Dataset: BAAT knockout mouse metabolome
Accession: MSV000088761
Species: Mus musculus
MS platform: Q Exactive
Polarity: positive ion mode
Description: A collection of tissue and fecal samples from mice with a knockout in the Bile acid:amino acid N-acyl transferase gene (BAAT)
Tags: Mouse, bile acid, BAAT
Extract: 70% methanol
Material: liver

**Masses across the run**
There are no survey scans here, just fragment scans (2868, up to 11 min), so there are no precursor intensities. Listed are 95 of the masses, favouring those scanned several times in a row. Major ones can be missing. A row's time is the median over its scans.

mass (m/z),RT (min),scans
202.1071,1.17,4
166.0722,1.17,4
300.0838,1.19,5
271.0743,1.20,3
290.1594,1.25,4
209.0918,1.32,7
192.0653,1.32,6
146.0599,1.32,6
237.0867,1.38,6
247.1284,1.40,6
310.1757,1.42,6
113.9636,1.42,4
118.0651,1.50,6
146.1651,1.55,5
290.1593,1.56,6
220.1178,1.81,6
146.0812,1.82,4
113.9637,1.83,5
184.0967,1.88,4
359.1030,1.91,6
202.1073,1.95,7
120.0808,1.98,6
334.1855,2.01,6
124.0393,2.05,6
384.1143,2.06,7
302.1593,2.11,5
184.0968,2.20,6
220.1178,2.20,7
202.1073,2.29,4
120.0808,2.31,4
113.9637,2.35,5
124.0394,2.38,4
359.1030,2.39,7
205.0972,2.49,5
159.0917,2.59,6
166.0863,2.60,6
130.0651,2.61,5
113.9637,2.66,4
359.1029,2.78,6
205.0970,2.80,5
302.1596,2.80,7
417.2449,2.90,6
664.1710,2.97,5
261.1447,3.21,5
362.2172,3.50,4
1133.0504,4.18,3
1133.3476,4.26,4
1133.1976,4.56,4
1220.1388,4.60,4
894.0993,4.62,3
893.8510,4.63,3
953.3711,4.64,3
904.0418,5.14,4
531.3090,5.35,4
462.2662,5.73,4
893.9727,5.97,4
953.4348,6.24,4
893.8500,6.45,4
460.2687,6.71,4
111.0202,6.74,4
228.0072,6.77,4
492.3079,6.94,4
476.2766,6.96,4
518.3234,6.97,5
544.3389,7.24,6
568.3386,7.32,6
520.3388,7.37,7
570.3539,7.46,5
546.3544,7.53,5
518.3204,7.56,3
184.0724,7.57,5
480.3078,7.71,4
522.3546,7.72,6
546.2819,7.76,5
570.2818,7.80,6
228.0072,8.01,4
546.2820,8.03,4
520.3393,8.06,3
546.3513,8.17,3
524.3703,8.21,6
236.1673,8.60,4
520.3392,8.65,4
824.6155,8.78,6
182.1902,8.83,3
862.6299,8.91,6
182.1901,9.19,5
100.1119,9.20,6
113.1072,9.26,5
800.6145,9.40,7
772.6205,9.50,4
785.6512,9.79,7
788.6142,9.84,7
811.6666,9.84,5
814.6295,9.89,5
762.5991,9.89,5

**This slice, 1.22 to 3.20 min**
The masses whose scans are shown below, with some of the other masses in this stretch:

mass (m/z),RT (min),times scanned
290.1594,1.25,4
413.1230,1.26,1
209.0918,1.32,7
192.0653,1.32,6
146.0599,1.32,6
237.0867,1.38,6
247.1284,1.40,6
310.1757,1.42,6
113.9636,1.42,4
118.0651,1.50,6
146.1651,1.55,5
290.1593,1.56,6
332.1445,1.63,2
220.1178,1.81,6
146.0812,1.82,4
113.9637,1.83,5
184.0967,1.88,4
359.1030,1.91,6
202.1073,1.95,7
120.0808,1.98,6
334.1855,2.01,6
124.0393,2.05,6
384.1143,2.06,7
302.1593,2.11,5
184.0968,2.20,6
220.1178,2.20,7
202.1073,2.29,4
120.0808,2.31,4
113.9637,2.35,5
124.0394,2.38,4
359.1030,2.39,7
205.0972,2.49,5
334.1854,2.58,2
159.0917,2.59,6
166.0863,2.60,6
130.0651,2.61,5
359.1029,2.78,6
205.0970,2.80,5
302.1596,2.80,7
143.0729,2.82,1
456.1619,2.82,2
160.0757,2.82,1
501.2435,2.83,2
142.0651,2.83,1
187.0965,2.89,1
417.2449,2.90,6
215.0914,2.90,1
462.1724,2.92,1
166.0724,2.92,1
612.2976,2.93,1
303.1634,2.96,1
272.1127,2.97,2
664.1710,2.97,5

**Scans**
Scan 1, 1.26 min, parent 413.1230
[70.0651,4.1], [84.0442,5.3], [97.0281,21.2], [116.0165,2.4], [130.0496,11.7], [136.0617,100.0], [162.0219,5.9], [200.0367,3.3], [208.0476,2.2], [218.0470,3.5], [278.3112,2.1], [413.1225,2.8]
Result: Likely formula C15H20N6O6S ([M+H]+, ion C15H21N6O6S+). Likely class: 5'-deoxyribonucleosides.
Possible structures for C15H20N6O6S [M+H]+ (probability):
CC(=O)NC(CSCC1OC(n2cnc3c(N)ncnc32)C(O)C1O)C(=O)O (in silico) (0.22)
not listed (0.78)
Fragment ions:
70.0651: C4H8N+
84.0442: C4H6NO+
97.0281: C5H5O2+
130.0496: C5H8NO3+
136.0617: C5H6N5+
162.0219: C5H8NO3S+
413.1225: C15H21N6O6S+ (precursor)

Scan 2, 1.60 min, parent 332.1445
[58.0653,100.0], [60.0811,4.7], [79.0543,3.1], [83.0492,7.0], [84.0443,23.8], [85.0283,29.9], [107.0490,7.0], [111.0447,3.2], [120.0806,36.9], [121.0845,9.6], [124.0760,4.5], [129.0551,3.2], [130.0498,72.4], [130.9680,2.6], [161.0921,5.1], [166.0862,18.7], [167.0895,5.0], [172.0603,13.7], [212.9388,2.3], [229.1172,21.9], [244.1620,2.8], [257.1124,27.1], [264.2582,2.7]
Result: Likely formula C13H21N3O7 ([M+H]+, ion C13H22N3O7+).
Fragment ions:
58.0653: C3H8N+
60.0811: C3H10N+
83.0492: C5H7O+
84.0443: C4H6NO+
85.0283: C4H5O2+
107.0490: C7H7O+
124.0760: C7H10NO+
130.0498: C5H8NO3+
161.0921: C6H13N2O3+
166.0862: C9H12NO2+
172.0603: C7H10NO4+
229.1172: C10H17N2O4+
257.1124: C11H17N2O5+ (loss of C2H5NO2)

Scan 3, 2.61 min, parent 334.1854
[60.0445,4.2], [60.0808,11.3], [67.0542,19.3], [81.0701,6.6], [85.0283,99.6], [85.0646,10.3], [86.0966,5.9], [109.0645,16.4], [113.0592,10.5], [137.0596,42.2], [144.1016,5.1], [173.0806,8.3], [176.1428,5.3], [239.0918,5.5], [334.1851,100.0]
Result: Composition C15H28NO7+; not identified further.
Fragment ions:
60.0445: C2H6NO+
60.0808: C3H10N+
67.0542: C5H7+
81.0701: C6H9+
85.0283: C4H5O2+
85.0646: C5H9O+
86.0966: C5H12N+
109.0645: C7H9O+
113.0592: C6H9O2+
137.0596: C8H9O2+
144.1016: C7H14NO2+
173.0806: C8H13O4+
176.1428: C12H18N+
239.0918: C12H15O5+
334.1851: C15H28NO7+ (precursor)

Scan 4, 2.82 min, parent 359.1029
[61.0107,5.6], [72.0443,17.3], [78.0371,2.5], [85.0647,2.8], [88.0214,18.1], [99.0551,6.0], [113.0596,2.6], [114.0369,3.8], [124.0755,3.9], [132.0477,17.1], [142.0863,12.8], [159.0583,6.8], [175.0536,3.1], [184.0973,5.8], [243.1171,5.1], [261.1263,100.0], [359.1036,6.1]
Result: Likely Phosphopantetheine, CC(C)(COP(=O)(O)O)C(O)C(=O)NCCC(=O)NCCS (C11H23N2O7PS, [M+H]+). Likely class: Organic phosphoric acids and derivatives.
Possible structures for C11H23N2O7PS [M+H]+ (probability):
Phosphopantetheine, CC(C)(COP(=O)(O)O)C(O)C(=O)NCCC(=O)NCCS (0.80)
not listed (0.20)
Fragment ions:
61.0107: C2H5S+
72.0443: C3H6NO+
88.0214: C3H6NS+
99.0551: C4H7N2O+
132.0477: C5H10NOS+ from *CCC(=O)NCCS
142.0863: C7H12NO2+
159.0583: C6H11N2OS+
184.0973: C9H14NO3+
243.1171: C9H24O3PS+
261.1263: C11H21N2O3S+ from *CC(C)(C)C(O)C(=O)NCCC(=O)NCCS
359.1036: C11H24N2O7PS+ (precursor)

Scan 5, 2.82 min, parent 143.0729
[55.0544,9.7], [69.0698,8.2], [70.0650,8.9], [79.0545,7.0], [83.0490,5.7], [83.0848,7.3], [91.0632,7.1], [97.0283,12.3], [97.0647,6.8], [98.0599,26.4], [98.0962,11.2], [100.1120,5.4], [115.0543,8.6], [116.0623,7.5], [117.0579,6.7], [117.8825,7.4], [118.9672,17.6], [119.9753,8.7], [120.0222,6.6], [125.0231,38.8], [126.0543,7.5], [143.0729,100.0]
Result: Losses from the precursor: HCN to 116.0623. Low-mass fragments fit 115.0543 C9H7+.

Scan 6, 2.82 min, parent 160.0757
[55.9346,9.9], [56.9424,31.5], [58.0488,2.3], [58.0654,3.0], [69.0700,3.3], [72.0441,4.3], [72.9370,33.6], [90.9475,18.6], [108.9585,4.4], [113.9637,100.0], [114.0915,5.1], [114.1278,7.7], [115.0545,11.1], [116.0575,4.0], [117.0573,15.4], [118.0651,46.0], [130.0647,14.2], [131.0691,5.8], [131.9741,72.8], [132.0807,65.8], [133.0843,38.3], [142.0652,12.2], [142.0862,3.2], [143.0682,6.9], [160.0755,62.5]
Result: Likely Indole-3-acetaldehyde, O=CCc1c[nH]c2ccccc12 (C10H9NO, [M+H]+).

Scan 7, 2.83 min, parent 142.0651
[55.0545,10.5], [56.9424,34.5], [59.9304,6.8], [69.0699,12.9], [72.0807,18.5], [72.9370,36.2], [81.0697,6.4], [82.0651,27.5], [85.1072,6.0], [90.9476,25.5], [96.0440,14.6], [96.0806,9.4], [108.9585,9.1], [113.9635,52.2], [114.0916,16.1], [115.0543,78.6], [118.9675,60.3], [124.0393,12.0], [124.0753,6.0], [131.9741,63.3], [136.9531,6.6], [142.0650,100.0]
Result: Elutes with scan 6, and together they fit one molecule, C10H9NO, as [M+H]+ there and [M+H-H2O]+ here. So this ion is probably C10H8N+.

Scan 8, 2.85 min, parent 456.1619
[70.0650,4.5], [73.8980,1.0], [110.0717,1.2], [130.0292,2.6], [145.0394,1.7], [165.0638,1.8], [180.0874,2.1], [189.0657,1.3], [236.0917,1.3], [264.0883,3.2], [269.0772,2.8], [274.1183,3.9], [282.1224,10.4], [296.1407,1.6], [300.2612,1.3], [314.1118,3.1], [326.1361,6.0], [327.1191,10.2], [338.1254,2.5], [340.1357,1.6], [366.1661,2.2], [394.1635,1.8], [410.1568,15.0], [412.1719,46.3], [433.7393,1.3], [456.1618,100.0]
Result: Composition C20H22N7O6+; not identified further. Likely class: Pteridines and derivatives.
Fragment ions:
70.0650: C4H8N+
264.0883: C14H10N5O+
274.1183: C14H16N3O3+
326.1361: C15H16N7O2+
327.1191: C15H15N6O3+
338.1254: C17H16N5O3+
366.1661: C18H20N7O2+ (loss of C2H2O4)
410.1568: C19H20N7O4+ (loss of CH2O2)
412.1719: C19H22N7O4+ (loss of CO2)
456.1618: C20H22N7O6+ (precursor)

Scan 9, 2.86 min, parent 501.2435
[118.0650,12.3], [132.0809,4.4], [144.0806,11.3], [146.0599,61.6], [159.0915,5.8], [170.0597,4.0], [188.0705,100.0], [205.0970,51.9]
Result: Formula candidates: C23H37N2O10+, score 0.76. Under C23H37N2O10+: fragments: 205.0970 C11H13N2O2+, 188.0705 C11H10NO2+, 170.0597 C11H8NO+, 159.0915 C10H11N2+, 146.0599 C9H8NO+, 144.0806 C10H10N+, 132.0809 C9H10N+, 118.0650 C8H8N+.

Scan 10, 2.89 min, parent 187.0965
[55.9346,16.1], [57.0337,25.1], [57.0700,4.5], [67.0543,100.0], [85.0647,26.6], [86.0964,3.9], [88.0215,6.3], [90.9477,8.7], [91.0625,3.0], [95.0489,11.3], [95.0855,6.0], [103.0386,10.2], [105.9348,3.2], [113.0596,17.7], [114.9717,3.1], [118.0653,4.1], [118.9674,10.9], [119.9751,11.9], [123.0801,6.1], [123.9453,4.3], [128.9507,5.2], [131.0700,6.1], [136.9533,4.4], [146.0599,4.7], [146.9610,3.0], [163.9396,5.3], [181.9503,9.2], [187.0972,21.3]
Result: Likely formula C9H14O4 ([M+H]+, ion C9H15O4+). A better scan would help confirm this.
Fragment ions:
57.0337: C3H5O+
57.0700: C4H9+
67.0543: C5H7+
85.0647: C5H9O+
95.0489: C6H7O+ (loss of C3H8O3)
95.0855: C7H11+ (loss of C2H4O4)
103.0386: C4H7O3+ (loss of C5H8O)
113.0596: C6H9O2+ (loss of C3H6O2)
123.0801: C8H11O+ (loss of CH2O2 + H2O)
131.0700: C6H11O3+ (loss of C3H4O)
187.0972: C9H15O4+ (precursor)

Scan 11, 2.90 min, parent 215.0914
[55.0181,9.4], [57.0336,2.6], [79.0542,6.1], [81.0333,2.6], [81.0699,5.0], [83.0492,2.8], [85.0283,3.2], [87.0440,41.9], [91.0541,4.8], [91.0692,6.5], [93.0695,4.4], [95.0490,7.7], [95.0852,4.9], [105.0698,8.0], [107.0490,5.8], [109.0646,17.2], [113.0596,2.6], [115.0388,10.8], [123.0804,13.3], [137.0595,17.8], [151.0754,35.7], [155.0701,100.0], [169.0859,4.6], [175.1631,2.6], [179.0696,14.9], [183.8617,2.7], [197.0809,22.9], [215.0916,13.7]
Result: Composition C10H15O5+; not identified further.
Fragment ions:
55.0181: C3H3O+
79.0542: C6H7+
81.0699: C6H9+
87.0440: C4H7O2+
91.0541: C7H7+
93.0695: C7H9+
95.0490: C6H7O+
95.0852: C7H11+
105.0698: C8H9+
107.0490: C7H7O+
109.0646: C7H9O+
115.0388: C5H7O3+
123.0804: C8H11O+ (loss of C2H4O4)
137.0595: C8H9O2+ (loss of C2H6O3)
151.0754: C9H11O2+ (loss of CH2O2 + H2O)
155.0701: C8H11O3+ (loss of C2H4O2)
169.0859: C9H13O3+ (loss of CH2O2)
179.0696: C10H11O3+ (loss of 2 H2O)
197.0809: C10H13O4+ (loss of H2O)
215.0916: C10H15O5+ (precursor)

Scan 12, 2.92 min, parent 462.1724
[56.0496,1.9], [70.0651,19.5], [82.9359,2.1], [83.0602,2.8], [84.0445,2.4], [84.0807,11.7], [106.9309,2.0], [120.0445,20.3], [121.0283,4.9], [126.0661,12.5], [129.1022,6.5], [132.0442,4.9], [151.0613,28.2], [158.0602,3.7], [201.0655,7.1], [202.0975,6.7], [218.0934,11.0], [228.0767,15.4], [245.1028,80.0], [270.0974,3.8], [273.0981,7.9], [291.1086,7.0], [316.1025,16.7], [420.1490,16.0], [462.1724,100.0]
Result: Low-mass fragments fit 151.0613 C6H7N4O+, 126.0661 C5H8N3O+, 84.0807 C5H10N+, 70.0651 C4H8N+. Formula candidates: C19H32N3O6S2+, score 0.13.

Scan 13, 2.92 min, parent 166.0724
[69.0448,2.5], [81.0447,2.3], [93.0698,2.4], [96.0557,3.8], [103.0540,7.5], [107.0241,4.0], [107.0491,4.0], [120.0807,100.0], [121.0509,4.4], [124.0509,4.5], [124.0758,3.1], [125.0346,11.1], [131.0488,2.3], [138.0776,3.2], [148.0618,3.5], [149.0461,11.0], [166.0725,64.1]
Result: Tentative composition C6H8N5O+. Some main peaks are unassigned, so the spectrum may be mixed.

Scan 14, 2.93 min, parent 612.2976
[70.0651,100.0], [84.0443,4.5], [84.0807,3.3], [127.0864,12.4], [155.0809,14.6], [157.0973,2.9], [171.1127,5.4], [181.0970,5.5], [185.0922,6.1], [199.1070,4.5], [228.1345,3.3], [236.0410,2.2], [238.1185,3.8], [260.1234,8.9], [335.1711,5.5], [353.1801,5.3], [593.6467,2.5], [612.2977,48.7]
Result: Likely formula C26H41N7O10 ([M+H]+, ion C26H42N7O10+). Likely class: Polypeptides.
Fragment ions:
70.0651: C4H8N+
84.0443: C4H6NO+
127.0864: C6H11N2O+
155.0809: C7H11N2O2+
171.1127: C8H15N2O2+
181.0970: C9H13N2O2+
185.0922: C8H13N2O3+
199.1070: C9H15N2O3+
260.1234: C10H18N3O5+
353.1801: C15H29O9+
612.2977: C26H42N7O10+ (precursor)

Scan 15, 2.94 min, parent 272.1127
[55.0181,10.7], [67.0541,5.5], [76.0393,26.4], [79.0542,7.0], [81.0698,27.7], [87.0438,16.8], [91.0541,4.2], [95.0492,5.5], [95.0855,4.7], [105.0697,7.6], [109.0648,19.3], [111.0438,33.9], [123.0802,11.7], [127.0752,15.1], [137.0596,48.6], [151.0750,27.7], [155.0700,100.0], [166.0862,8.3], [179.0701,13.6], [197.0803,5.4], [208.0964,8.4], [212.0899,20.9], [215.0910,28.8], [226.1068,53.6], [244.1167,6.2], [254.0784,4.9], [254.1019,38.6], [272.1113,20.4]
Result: Composition C12H18NO6+; not identified further. Likely class: Carboxylic acids and derivatives.
Possible structures for C12H17NO6 [M+H]+ (probability):
O=C(O)CNC(=O)CC1CCC2(CCCC(=O)O2)O1 (in silico) (0.11)
not listed (0.89)
Fragment ions:
55.0181: C3H3O+
67.0541: C5H7+
76.0393: C2H6NO2+
79.0542: C6H7+
81.0698: C6H9+
87.0438: C4H7O2+
91.0541: C7H7+
95.0492: C6H7O+
95.0855: C7H11+
105.0697: C8H9+
109.0648: C7H9O+
111.0438: C6H7O2+
123.0802: C8H11O+
127.0752: C7H11O2+
137.0596: C8H9O2+
151.0750: C9H11O2+
155.0700: C8H11O3+
166.0862: C9H12NO2+
179.0701: C10H11O3+ (loss of C2H7NO3)
197.0803: C10H13O4+ (loss of C2H5NO2)
208.0964: C11H14NO3+ (loss of CH2O2 + H2O)
215.0910: C10H15O5+ (loss of C2H3NO)
226.1068: C11H16NO4+ (loss of CH2O2)
254.1019: C12H16NO5+ (loss of H2O)
272.1113: C12H18NO6+ (precursor)

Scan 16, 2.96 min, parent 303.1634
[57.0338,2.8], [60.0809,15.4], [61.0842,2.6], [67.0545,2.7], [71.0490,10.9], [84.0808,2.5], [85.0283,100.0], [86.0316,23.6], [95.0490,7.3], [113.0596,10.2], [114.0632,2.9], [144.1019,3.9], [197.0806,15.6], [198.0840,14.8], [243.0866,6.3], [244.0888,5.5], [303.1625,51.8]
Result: Tentative composition C14H24NO6+. What was isolated is the M+1 isotope of that ion.

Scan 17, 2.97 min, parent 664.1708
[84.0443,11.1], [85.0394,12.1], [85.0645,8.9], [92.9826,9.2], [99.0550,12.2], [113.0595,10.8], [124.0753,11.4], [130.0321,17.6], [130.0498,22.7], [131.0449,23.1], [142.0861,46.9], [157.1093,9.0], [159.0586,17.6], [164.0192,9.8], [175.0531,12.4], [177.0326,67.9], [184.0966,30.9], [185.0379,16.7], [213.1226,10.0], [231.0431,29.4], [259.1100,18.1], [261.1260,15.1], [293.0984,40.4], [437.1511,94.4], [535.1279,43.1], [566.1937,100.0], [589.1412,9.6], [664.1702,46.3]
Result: Losses from the precursor: H3PO4 to 566.1937, C5H7NO3 to 535.1279. Low-mass fragments fit 142.0861 C7H12NO2+, 130.0498 C5H8NO3+, 124.0753 C7H10NO+, 113.0595 C6H9O2+, 99.0550 C4H7N2O+, 85.0645 C5H9O+, 85.0394 C3H5N2O+, 84.0443 C4H6NO+.

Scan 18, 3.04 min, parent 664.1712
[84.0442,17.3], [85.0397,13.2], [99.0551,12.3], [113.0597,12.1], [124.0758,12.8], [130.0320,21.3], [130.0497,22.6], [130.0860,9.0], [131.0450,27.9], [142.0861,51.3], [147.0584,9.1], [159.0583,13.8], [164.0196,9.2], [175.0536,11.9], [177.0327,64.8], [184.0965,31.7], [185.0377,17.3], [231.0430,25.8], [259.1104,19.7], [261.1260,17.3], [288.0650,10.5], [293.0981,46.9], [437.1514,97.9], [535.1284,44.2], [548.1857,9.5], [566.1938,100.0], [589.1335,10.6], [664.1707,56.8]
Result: Losses from the precursor: H3PO4 to 566.1938, C5H7NO3 to 535.1284. Low-mass fragments fit 142.0861 C7H12NO2+, 130.0860 C6H12NO2+, 130.0497 C5H8NO3+, 124.0758 C7H10NO+, 113.0597 C6H9O2+, 99.0551 C4H7N2O+, 85.0397 C3H5N2O+, 84.0442 C4H6NO+.

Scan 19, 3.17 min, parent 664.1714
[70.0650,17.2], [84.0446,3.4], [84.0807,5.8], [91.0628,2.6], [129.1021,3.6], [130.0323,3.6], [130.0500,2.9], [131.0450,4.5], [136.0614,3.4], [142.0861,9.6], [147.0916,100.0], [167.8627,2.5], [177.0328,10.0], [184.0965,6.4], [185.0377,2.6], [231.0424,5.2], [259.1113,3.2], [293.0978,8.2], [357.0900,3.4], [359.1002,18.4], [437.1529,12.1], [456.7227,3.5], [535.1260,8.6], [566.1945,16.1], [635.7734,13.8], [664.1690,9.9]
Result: Losses from the precursor: H3PO4 to 566.1945. Low-mass fragments fit 147.0916 C9H11N2+, 142.0861 C7H12NO2+, 84.0807 C5H10N+, 70.0650 C4H8N+.

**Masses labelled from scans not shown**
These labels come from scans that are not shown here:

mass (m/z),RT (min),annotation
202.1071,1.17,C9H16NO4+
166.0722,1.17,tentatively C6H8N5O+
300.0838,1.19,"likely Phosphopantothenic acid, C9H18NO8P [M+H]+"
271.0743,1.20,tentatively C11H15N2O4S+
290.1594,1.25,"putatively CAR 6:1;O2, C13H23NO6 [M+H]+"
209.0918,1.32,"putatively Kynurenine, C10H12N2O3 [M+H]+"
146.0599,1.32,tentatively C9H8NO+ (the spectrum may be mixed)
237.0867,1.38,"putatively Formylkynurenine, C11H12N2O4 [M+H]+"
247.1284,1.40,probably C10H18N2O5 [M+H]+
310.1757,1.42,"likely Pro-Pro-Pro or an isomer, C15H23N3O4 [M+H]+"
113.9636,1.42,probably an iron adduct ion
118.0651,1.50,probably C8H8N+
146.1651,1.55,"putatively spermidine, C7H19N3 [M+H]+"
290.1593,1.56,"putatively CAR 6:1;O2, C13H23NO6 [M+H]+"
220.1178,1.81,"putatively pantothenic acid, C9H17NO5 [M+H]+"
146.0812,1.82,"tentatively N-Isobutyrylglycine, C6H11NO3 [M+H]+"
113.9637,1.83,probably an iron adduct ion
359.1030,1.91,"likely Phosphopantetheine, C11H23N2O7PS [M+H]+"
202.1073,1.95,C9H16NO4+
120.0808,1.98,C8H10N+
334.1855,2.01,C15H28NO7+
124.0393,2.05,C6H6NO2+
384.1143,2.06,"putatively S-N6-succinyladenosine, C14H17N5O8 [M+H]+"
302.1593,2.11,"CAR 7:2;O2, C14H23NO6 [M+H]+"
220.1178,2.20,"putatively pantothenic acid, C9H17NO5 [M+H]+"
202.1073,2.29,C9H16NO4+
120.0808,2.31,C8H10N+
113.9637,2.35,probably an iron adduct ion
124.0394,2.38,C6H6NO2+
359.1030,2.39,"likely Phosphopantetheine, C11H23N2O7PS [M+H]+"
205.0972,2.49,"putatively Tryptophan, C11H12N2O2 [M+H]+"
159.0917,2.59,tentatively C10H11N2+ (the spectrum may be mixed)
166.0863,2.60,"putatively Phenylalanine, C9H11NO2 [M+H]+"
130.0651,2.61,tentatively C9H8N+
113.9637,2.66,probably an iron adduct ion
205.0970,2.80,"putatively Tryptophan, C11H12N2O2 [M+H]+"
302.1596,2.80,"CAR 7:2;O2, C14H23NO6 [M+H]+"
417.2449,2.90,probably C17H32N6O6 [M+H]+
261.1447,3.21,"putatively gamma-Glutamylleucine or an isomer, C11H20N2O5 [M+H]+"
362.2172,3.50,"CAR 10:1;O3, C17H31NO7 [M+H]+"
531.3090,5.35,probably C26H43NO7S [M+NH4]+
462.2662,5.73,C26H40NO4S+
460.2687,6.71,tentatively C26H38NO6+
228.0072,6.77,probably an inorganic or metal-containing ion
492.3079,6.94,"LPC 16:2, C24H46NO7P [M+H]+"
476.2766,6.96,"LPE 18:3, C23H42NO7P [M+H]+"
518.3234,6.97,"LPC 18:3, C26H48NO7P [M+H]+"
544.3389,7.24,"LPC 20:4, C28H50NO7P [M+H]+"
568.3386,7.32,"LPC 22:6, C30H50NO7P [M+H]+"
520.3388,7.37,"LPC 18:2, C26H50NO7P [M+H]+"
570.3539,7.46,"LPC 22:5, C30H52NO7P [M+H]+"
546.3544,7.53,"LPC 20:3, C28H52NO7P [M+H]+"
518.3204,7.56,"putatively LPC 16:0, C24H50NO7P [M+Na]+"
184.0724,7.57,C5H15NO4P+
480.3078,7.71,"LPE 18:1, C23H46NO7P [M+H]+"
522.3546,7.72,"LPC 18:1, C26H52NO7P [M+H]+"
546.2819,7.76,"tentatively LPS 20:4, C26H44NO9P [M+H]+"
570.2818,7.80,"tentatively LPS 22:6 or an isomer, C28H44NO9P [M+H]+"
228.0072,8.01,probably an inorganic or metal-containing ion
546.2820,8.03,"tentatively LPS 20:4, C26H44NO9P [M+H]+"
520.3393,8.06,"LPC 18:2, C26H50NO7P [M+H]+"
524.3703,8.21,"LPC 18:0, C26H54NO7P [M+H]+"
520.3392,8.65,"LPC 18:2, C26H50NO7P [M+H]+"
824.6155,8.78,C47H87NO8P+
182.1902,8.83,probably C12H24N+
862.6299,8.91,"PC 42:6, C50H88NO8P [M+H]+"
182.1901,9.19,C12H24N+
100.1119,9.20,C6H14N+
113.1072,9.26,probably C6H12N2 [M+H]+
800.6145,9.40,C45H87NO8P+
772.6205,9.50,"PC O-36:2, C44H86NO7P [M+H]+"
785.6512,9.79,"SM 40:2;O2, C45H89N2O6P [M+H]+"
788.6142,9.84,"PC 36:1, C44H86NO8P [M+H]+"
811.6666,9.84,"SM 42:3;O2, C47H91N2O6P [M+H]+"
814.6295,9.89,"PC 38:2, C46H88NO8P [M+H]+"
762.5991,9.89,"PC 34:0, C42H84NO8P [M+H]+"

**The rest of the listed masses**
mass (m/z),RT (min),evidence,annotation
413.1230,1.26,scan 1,probably C15H20N6O6S [M+H]+
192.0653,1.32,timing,probably [M+H-NH3]+ of the molecule that gives 209.0918 (putatively Kynurenine)
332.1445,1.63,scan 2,probably C13H21N3O7 [M+H]+
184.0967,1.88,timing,probably [M+H-2H2O]+ of the molecule that gives 220.1178 (putatively pantothenic acid)
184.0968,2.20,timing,probably [M+H-2H2O]+ of the molecule that gives 220.1178 (putatively pantothenic acid)
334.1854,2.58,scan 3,C15H28NO7+
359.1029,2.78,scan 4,"likely Phosphopantetheine, C11H23N2O7PS [M+H]+"
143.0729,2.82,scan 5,no label
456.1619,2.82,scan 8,C20H22N7O6+
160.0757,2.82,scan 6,"likely Indole-3-acetaldehyde, C10H9NO [M+H]+"
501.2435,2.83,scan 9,no label
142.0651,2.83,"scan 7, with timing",probably [M+H-H2O]+ of the molecule that gives 160.0757 (likely Indole-3-acetaldehyde)
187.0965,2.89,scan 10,probably C9H14O4 [M+H]+
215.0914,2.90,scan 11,C10H15O5+
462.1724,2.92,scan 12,no label
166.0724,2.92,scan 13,tentatively C6H8N5O+ (the spectrum may be mixed)
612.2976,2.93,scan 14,probably C26H41N7O10 [M+H]+
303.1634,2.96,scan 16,perhaps an isotope peak of C14H24NO6+
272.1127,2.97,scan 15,C12H18NO6+
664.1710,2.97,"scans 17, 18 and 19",no label
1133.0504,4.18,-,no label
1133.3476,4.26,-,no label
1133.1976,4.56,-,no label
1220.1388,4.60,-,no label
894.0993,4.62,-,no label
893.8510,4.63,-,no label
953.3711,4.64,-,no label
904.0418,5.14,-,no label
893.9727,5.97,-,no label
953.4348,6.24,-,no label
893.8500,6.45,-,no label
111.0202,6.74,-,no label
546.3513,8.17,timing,probably [M+Na]+ of the molecule that gives 524.3703 (LPC 18:0)
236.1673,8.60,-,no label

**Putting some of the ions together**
- At 1.32 min, 2 masses probably come from one molecule, putatively Kynurenine (C10H12N2O3): 209.0918 [M+H]+ and 192.0653 [M+H-NH3]+.
- At 1.81 min, 2 masses probably come from one molecule, putatively pantothenic acid (C9H17NO5): 220.1178 [M+H]+ and 184.0967 [M+H-2H2O]+.
- At 2.20 min, 2 masses probably come from one molecule, putatively pantothenic acid (C9H17NO5): 220.1178 [M+H]+ and 184.0968 [M+H-2H2O]+.
- At 2.82 min, 2 masses probably come from one molecule, likely Indole-3-acetaldehyde (C10H9NO): 160.0757 [M+H]+ and 142.0651 [M+H-H2O]+.
- At 8.21 min, 2 masses probably come from one molecule, LPC 18:0 (C26H54NO7P): 524.3703 [M+H]+ and 546.3513 [M+Na]+.